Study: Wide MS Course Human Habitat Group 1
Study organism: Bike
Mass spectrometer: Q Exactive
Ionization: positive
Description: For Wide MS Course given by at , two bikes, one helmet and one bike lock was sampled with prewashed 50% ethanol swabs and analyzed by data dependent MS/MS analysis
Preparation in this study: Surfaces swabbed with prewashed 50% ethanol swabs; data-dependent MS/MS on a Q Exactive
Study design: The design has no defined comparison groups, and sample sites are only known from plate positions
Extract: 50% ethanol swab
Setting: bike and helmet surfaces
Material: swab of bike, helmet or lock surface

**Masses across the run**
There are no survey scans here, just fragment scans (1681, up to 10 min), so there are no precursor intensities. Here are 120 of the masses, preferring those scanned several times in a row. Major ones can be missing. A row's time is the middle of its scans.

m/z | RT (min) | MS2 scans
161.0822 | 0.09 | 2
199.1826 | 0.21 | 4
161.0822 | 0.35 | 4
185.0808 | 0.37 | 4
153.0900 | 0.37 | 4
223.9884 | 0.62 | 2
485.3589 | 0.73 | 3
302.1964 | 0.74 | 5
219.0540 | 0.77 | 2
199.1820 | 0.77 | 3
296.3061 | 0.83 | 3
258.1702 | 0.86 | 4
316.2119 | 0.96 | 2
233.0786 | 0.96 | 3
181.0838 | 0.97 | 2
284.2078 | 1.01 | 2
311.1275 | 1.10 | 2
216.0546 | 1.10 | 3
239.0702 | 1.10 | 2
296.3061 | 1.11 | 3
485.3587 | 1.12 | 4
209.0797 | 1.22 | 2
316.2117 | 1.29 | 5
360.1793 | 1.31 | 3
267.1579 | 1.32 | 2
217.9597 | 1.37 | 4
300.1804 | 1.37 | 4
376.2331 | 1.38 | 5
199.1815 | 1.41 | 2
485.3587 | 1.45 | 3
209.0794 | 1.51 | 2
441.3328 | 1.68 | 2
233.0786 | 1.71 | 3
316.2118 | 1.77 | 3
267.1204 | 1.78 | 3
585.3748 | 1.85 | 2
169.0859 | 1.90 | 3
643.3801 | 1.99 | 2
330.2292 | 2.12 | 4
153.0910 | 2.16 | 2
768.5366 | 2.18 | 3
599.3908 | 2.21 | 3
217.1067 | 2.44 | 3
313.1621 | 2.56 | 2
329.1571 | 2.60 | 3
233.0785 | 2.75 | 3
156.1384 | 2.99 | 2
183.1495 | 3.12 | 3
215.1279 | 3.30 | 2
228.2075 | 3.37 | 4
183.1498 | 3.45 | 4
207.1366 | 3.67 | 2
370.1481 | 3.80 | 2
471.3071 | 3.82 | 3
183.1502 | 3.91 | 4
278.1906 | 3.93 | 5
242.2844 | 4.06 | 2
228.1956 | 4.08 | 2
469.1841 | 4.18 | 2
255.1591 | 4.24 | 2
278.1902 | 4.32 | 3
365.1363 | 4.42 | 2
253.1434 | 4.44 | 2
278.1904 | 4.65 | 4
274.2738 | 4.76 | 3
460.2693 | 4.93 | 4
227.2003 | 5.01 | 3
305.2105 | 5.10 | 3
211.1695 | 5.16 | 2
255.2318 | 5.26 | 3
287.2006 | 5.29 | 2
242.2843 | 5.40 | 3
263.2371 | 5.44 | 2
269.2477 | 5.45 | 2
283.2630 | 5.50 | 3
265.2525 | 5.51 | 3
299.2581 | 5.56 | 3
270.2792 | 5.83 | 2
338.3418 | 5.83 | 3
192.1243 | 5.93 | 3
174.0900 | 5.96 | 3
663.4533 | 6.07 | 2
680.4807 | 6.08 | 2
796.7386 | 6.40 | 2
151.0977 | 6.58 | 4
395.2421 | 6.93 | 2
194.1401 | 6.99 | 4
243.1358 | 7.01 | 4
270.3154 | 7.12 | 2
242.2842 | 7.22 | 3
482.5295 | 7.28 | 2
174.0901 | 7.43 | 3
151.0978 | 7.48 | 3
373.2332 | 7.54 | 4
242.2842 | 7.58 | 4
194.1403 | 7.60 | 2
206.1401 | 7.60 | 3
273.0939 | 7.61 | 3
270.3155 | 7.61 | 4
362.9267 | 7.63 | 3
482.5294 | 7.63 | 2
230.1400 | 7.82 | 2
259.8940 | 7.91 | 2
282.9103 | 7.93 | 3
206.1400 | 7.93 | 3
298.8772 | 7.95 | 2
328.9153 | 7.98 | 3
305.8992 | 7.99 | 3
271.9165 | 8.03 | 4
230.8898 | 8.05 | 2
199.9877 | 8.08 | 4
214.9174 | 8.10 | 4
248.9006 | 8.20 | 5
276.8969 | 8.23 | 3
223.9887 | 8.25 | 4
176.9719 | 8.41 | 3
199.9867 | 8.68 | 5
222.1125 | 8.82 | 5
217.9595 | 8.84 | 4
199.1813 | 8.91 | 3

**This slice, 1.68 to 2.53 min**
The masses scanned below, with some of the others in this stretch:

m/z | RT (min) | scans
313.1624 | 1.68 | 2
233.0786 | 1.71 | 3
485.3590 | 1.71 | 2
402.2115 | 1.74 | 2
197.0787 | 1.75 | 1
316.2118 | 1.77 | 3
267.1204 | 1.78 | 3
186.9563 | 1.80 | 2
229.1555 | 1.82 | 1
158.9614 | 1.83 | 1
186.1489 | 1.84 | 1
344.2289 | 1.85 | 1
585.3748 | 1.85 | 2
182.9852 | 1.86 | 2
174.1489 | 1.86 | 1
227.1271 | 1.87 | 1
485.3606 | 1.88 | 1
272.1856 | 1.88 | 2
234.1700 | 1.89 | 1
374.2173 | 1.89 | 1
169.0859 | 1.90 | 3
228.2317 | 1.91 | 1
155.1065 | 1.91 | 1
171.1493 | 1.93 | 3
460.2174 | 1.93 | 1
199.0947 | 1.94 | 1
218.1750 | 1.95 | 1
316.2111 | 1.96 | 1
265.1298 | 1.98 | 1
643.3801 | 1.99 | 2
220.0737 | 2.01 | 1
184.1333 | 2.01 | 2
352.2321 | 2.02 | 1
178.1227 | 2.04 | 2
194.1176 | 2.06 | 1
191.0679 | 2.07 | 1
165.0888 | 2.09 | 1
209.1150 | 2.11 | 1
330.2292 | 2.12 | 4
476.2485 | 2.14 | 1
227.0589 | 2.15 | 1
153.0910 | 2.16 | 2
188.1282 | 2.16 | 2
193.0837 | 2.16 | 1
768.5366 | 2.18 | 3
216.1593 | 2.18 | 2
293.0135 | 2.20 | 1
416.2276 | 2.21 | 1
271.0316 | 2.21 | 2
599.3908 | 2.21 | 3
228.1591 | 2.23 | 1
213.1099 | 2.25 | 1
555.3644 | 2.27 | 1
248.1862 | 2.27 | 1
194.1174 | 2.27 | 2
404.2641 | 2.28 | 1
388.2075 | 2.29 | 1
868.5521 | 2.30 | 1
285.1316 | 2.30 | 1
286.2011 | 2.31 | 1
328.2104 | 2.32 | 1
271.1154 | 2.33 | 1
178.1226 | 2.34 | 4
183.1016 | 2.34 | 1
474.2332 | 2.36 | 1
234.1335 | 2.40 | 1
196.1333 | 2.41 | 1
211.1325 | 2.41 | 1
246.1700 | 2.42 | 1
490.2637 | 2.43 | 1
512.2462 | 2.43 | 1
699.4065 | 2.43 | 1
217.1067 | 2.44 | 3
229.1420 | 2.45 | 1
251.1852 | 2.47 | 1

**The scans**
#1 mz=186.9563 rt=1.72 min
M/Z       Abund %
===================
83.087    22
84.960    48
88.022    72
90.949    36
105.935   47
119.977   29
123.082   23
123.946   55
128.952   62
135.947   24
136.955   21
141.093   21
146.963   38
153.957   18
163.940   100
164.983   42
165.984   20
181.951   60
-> Likely inorganic or metal-containing ion.

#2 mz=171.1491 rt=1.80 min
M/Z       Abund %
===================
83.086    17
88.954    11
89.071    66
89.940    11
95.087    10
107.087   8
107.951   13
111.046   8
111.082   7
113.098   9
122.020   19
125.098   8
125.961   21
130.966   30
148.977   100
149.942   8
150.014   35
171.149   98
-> Ion formula probably C9H19N2O+. Much of the strong signal is not assigned to this ion.

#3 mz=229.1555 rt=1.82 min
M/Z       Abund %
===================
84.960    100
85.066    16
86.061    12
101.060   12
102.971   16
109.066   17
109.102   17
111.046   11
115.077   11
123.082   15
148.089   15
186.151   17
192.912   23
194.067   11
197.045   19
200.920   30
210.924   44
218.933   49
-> Losses from the precursor: HNCO to 186.151. By mass alone: 101.060 C5H9O2+. Formula: undetermined. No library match.

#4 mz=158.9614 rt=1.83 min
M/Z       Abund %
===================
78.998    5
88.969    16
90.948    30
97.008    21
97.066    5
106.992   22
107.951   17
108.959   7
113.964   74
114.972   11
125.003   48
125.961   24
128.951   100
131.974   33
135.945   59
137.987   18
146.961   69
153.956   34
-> Likely salt cluster ion.

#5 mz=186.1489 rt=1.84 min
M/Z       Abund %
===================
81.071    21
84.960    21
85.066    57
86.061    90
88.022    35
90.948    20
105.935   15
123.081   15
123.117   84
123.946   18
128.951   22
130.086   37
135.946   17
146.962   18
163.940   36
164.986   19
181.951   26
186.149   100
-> Composition C10H20NO2+; not identified further.

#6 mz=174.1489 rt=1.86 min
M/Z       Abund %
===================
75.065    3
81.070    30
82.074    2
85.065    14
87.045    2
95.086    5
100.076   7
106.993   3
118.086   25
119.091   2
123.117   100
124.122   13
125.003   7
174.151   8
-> Composition C9H20NO2+; not identified further.

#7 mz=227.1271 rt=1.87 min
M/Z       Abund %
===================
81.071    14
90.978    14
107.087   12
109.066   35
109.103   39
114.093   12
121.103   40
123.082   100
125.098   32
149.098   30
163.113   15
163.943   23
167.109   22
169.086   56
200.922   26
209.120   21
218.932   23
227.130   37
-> Ion formula probably C12H19O4+. This scan alone may not settle the call. Much of the strong signal is not assigned to this ion.

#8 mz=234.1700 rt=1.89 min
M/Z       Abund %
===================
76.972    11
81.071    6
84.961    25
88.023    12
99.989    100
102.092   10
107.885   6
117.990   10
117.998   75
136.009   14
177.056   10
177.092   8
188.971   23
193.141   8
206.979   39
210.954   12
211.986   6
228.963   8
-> Ion formula probably C11H24NO4+. This ion alone may not settle the call. Much of the strong signal is not assigned to this ion.

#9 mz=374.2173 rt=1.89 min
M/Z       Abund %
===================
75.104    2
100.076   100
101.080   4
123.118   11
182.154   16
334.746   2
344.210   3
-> By mass alone: 100.076 C5H10NO+. Formula candidates: C18H32NO7+, score 0.28. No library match.

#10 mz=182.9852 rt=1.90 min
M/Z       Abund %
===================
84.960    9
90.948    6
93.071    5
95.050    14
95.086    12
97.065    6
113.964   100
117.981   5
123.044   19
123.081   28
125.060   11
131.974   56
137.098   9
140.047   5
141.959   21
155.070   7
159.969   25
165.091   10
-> Probably not a sample metabolite as such: iron adduct ion, FeC5H7N2O2+. This scan alone may not settle the call.

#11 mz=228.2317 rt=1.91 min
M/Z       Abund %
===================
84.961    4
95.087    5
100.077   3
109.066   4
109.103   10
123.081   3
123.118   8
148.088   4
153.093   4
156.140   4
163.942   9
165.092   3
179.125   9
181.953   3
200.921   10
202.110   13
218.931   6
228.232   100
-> Likely inorganic or metal-containing ion. This scan alone may not settle the call.

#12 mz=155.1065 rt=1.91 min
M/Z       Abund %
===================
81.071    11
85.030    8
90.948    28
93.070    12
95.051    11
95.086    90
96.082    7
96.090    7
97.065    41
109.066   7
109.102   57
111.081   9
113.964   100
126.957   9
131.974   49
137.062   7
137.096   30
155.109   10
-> Ion formula probably C9H15O2+. Possibly formed in the source.
Fragment ions: 81.071: C6H9+; 93.070: C7H9+; 95.086: C7H11+; 97.065: C6H9O+; 109.102: C8H13+; 111.081: C7H11O+; 137.096: C9H13O+; 155.109: precursor

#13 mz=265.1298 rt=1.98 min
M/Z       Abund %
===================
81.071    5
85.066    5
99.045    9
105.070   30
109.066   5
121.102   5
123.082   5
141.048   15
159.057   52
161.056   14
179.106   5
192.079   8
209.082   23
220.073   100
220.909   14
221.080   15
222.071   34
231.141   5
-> Losses from the precursor: C2H7N to 220.073. By mass alone: 105.070 C8H9+. Formula: undetermined. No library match.

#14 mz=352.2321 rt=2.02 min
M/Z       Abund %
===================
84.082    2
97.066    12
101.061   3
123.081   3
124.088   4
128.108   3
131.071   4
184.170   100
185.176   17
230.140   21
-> Formula candidates: C16H34NO7+, score 0.15. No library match.

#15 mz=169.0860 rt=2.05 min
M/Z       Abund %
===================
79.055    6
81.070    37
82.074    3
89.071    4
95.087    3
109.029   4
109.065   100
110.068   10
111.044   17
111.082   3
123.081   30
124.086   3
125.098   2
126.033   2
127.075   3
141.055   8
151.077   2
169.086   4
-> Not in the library, but it fragments like 4-hydroxy-3-methylbenzoic acid (Cc1cc(C(=O)O)ccc1O) offset by +16.0313 = +CH4. Likely C9H12O3, observed as [M+H]+. The scaffold is a hypothesis.
Fragment ions: 79.055: C6H7+; 81.070: C6H9+; 109.065: C7H9O+; 111.044: C6H7O2+; 123.081: C8H11O+; 127.075: C7H11O2+; 169.086: precursor

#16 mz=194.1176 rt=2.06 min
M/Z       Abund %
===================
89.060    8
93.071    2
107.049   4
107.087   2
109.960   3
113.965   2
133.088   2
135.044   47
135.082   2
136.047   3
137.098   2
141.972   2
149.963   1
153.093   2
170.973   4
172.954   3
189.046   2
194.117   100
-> Composition C11H16NO2+; not identified further.
Fragment ions: 107.049: C7H7O+; 135.044: C8H7O2+; 194.117: precursor

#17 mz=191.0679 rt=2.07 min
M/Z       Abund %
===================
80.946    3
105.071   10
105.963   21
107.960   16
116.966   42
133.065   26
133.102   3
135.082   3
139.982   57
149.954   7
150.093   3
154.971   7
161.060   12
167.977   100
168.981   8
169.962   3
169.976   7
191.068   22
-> Composition C9H12NaO3+; not identified further. This ion alone may not settle the call. Much of the strong signal is not assigned to this ion.

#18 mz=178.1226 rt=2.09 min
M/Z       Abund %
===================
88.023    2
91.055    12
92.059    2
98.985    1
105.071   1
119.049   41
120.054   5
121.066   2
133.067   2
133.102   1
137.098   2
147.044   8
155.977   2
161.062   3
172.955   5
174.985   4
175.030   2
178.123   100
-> Composition C11H16NO+; not identified further.
Fragment ions: 91.055: C7H7+; 119.049: C8H7O+; 121.066: C8H9O+; 178.123: precursor

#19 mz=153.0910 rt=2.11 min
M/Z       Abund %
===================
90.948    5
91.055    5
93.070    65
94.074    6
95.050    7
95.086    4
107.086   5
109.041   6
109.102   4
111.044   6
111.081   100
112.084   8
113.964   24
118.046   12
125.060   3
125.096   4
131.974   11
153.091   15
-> Composition C9H13O2+; not identified further.
Fragment ions: 91.055: C7H7+; 93.070: C7H9+; 95.050: C6H7O+; 107.086: C8H11+; 109.102: C8H13+; 111.044: C6H7O2+; 111.081: C7H11O+; 153.091: precursor

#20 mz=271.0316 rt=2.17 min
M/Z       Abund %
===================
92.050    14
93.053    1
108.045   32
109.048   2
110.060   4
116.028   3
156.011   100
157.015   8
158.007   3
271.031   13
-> [M+H]+ of sulfamethizole (C9H10N4O2S2); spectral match. Cc1nnc(NS(=O)(=O)c2ccc(N)cc2)s1. Compound class: Benzenoids > Benzene and substituted derivatives.
Fragment ions: 92.050: C6H6N+ (*c1ccc(N)cc1); 108.045: C6H6NO+; 116.028: C3H6N3S+; 156.011: C6H6NO2S+ (*S(=O)(=O)c1ccc(N)cc1); 271.031: precursor

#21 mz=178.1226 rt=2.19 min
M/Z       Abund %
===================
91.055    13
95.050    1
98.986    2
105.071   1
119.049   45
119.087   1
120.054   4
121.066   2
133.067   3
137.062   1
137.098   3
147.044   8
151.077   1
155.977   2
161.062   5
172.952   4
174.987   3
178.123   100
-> Composition C11H16NO+; not identified further.
Fragment ions: 91.055: C7H7+; 119.049: C8H7O+; 121.066: C8H9O+; 178.123: precursor

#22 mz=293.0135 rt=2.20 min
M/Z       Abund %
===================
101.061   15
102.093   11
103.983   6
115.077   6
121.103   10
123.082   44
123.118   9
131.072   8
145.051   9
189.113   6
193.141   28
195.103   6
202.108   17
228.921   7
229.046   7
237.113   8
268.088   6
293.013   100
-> Comes out with scan 20, and together they fit one molecule, C9H10N4O2S2, as [M+H]+ there and [M+Na]+ here. That would make the ion C9H10N4NaO2S2+.

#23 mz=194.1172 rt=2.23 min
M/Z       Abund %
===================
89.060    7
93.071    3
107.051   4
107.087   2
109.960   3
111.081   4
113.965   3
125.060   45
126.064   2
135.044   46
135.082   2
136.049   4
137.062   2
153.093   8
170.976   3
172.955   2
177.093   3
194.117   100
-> Composition C11H16NO2+; not identified further.
Fragment ions: 111.081: C7H11O+; 125.060: C7H9O2+; 135.044: C8H7O2+; 194.117: precursor

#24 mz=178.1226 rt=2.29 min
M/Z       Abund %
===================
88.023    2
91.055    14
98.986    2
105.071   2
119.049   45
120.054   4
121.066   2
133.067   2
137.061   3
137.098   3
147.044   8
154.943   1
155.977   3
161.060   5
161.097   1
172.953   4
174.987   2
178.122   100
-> Composition C11H16NO+; not identified further.
Fragment ions: 91.055: C7H7+; 119.049: C8H7O+; 178.122: precursor

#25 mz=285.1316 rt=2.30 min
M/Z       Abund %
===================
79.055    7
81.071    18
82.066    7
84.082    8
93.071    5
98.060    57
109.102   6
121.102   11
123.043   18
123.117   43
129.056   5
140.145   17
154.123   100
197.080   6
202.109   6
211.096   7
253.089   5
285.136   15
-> By mass alone: 129.056 C6H9O3+, 123.117 C9H15+, 121.102 C9H13+, 98.060 C5H8NO+, 93.071 C7H9+. Formula: undetermined. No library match.

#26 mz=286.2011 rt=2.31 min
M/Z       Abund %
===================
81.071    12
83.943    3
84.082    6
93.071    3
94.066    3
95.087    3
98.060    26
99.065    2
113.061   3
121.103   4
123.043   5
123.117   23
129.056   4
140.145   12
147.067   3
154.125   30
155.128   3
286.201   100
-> Ion formula probably C15H28NO4+.

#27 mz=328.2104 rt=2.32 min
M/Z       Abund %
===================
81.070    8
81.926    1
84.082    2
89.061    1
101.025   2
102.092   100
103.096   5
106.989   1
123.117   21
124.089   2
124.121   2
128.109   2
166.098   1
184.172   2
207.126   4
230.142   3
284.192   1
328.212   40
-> By mass alone: 123.117 C9H15+, 102.092 C5H12NO+, 81.070 C6H9+. Formula candidates: C17H30NO5+, score 0.16. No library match.

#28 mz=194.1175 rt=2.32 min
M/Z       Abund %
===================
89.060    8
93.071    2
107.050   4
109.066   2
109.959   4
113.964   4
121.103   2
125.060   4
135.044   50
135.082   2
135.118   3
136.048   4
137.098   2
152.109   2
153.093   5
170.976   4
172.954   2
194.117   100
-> Composition C11H16NO2+; not identified further.
Fragment ions: 125.060: C7H9O2+; 135.044: C8H7O2+; 194.117: precursor

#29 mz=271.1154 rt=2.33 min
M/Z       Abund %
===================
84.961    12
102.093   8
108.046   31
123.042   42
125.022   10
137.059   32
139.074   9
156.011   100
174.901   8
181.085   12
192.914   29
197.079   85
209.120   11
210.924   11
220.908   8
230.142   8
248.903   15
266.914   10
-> Formula: undetermined. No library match.

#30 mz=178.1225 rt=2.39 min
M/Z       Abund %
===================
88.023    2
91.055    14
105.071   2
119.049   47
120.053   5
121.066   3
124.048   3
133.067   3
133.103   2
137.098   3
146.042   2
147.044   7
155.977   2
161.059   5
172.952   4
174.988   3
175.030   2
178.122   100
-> Composition C11H16NO+; not identified further.
Fragment ions: 91.055: C7H7+; 119.049: C8H7O+; 178.122: precursor

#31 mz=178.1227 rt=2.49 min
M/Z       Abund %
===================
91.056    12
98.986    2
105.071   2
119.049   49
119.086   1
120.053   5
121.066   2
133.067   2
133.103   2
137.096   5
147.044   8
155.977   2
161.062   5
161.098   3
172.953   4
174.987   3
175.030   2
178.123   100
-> Composition C11H16NO+; not identified further.
Fragment ions: 119.049: C8H7O+; 137.096: C9H13O+; 178.123: precursor

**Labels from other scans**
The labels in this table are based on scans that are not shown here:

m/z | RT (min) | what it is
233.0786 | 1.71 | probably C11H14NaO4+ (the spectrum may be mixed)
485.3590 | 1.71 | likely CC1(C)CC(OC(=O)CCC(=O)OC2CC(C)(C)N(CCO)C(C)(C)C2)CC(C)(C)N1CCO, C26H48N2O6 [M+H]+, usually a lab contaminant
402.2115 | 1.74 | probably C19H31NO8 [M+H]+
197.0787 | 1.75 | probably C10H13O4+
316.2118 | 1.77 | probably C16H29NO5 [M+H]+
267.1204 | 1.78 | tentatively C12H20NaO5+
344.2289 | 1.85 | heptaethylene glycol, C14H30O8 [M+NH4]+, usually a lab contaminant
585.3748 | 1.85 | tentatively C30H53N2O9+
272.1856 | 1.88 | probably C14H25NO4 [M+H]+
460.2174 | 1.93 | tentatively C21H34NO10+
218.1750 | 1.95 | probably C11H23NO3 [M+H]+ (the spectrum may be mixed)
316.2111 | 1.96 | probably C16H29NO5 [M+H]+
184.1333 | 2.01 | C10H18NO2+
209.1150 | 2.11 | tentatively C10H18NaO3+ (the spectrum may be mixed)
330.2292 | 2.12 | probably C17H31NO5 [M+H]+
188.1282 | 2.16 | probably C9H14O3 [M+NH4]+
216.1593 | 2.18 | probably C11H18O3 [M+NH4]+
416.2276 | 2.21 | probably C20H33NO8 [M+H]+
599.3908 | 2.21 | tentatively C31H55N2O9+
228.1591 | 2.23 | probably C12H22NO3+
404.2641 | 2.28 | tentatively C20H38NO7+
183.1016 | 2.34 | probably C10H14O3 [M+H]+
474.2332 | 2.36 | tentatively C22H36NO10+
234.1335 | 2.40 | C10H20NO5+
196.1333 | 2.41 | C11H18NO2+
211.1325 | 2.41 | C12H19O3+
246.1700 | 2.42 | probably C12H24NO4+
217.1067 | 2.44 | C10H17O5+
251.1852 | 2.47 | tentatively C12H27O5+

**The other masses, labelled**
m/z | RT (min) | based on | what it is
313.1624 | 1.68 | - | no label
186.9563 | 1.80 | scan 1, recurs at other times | probably an inorganic or metal-containing ion (perhaps background, or a peak's tail)
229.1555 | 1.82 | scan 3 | no label
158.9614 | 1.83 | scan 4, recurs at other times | probably a salt cluster ion (perhaps background, or a peak's tail)
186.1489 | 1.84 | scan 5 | probably C10H20NO2+
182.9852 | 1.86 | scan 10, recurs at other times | probably an iron adduct ion (perhaps background, or a peak's tail)
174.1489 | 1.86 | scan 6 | probably C9H20NO2+
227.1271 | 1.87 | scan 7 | tentatively C12H19O4+ (the spectrum may be mixed)
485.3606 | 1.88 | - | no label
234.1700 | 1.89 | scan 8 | tentatively C11H24NO4+ (the spectrum may be mixed)
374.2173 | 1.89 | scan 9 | no label
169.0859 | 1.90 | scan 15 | probably C9H12O3 [M+H]+
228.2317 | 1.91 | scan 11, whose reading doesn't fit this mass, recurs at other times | no label (perhaps background, or a peak's tail)
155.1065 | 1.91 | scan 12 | tentatively C9H15O2+
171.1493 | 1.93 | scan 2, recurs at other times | tentatively C9H19N2O+ (the spectrum may be mixed) (perhaps background, or a peak's tail)
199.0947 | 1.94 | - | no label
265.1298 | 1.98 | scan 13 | no label
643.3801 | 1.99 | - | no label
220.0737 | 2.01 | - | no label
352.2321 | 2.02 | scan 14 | no label
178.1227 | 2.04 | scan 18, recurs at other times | C11H16NO+ (perhaps background, or a peak's tail)
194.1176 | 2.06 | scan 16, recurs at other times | C11H16NO2+ (perhaps background, or a peak's tail)
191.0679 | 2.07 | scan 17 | probably C9H12NaO3+ (the spectrum may be mixed)
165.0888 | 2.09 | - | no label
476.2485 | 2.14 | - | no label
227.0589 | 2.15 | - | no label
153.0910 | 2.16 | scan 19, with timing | probably [M+H-H2O]+ of the molecule that gives 188.1282 (C9H14O3)
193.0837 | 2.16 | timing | probably [M+Na]+ of the molecule that gives 188.1282 (C9H14O3)
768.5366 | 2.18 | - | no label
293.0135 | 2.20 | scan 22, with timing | probably [M+Na]+ of the molecule that gives 271.0316 (putatively sulfamethizole), often an added standard
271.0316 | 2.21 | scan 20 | putatively sulfamethizole, C9H10N4O2S2 [M+H]+, often an added standard
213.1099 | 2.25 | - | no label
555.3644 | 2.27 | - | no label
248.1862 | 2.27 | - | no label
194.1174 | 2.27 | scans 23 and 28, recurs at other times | C11H16NO2+ (perhaps background, or a peak's tail)
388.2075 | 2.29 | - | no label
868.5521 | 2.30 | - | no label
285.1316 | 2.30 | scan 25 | no label
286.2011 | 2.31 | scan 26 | tentatively C15H28NO4+
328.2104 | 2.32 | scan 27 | no label
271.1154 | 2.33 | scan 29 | no label
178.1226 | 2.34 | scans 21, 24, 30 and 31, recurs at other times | C11H16NO+ (perhaps background, or a peak's tail)
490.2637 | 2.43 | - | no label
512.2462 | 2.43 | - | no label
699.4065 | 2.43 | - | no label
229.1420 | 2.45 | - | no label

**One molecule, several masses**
- At 2.16 min, 3 masses probably come from one molecule, C9H14O3: 188.1282 [M+NH4]+, 193.0837 [M+Na]+ and 153.0910 [M+H-H2O]+.
- At 2.21 min, 2 masses probably come from one molecule, putatively sulfamethizole (C9H10N4O2S2), often an added standard: 271.0316 [M+H]+ and 293.0135 [M+Na]+.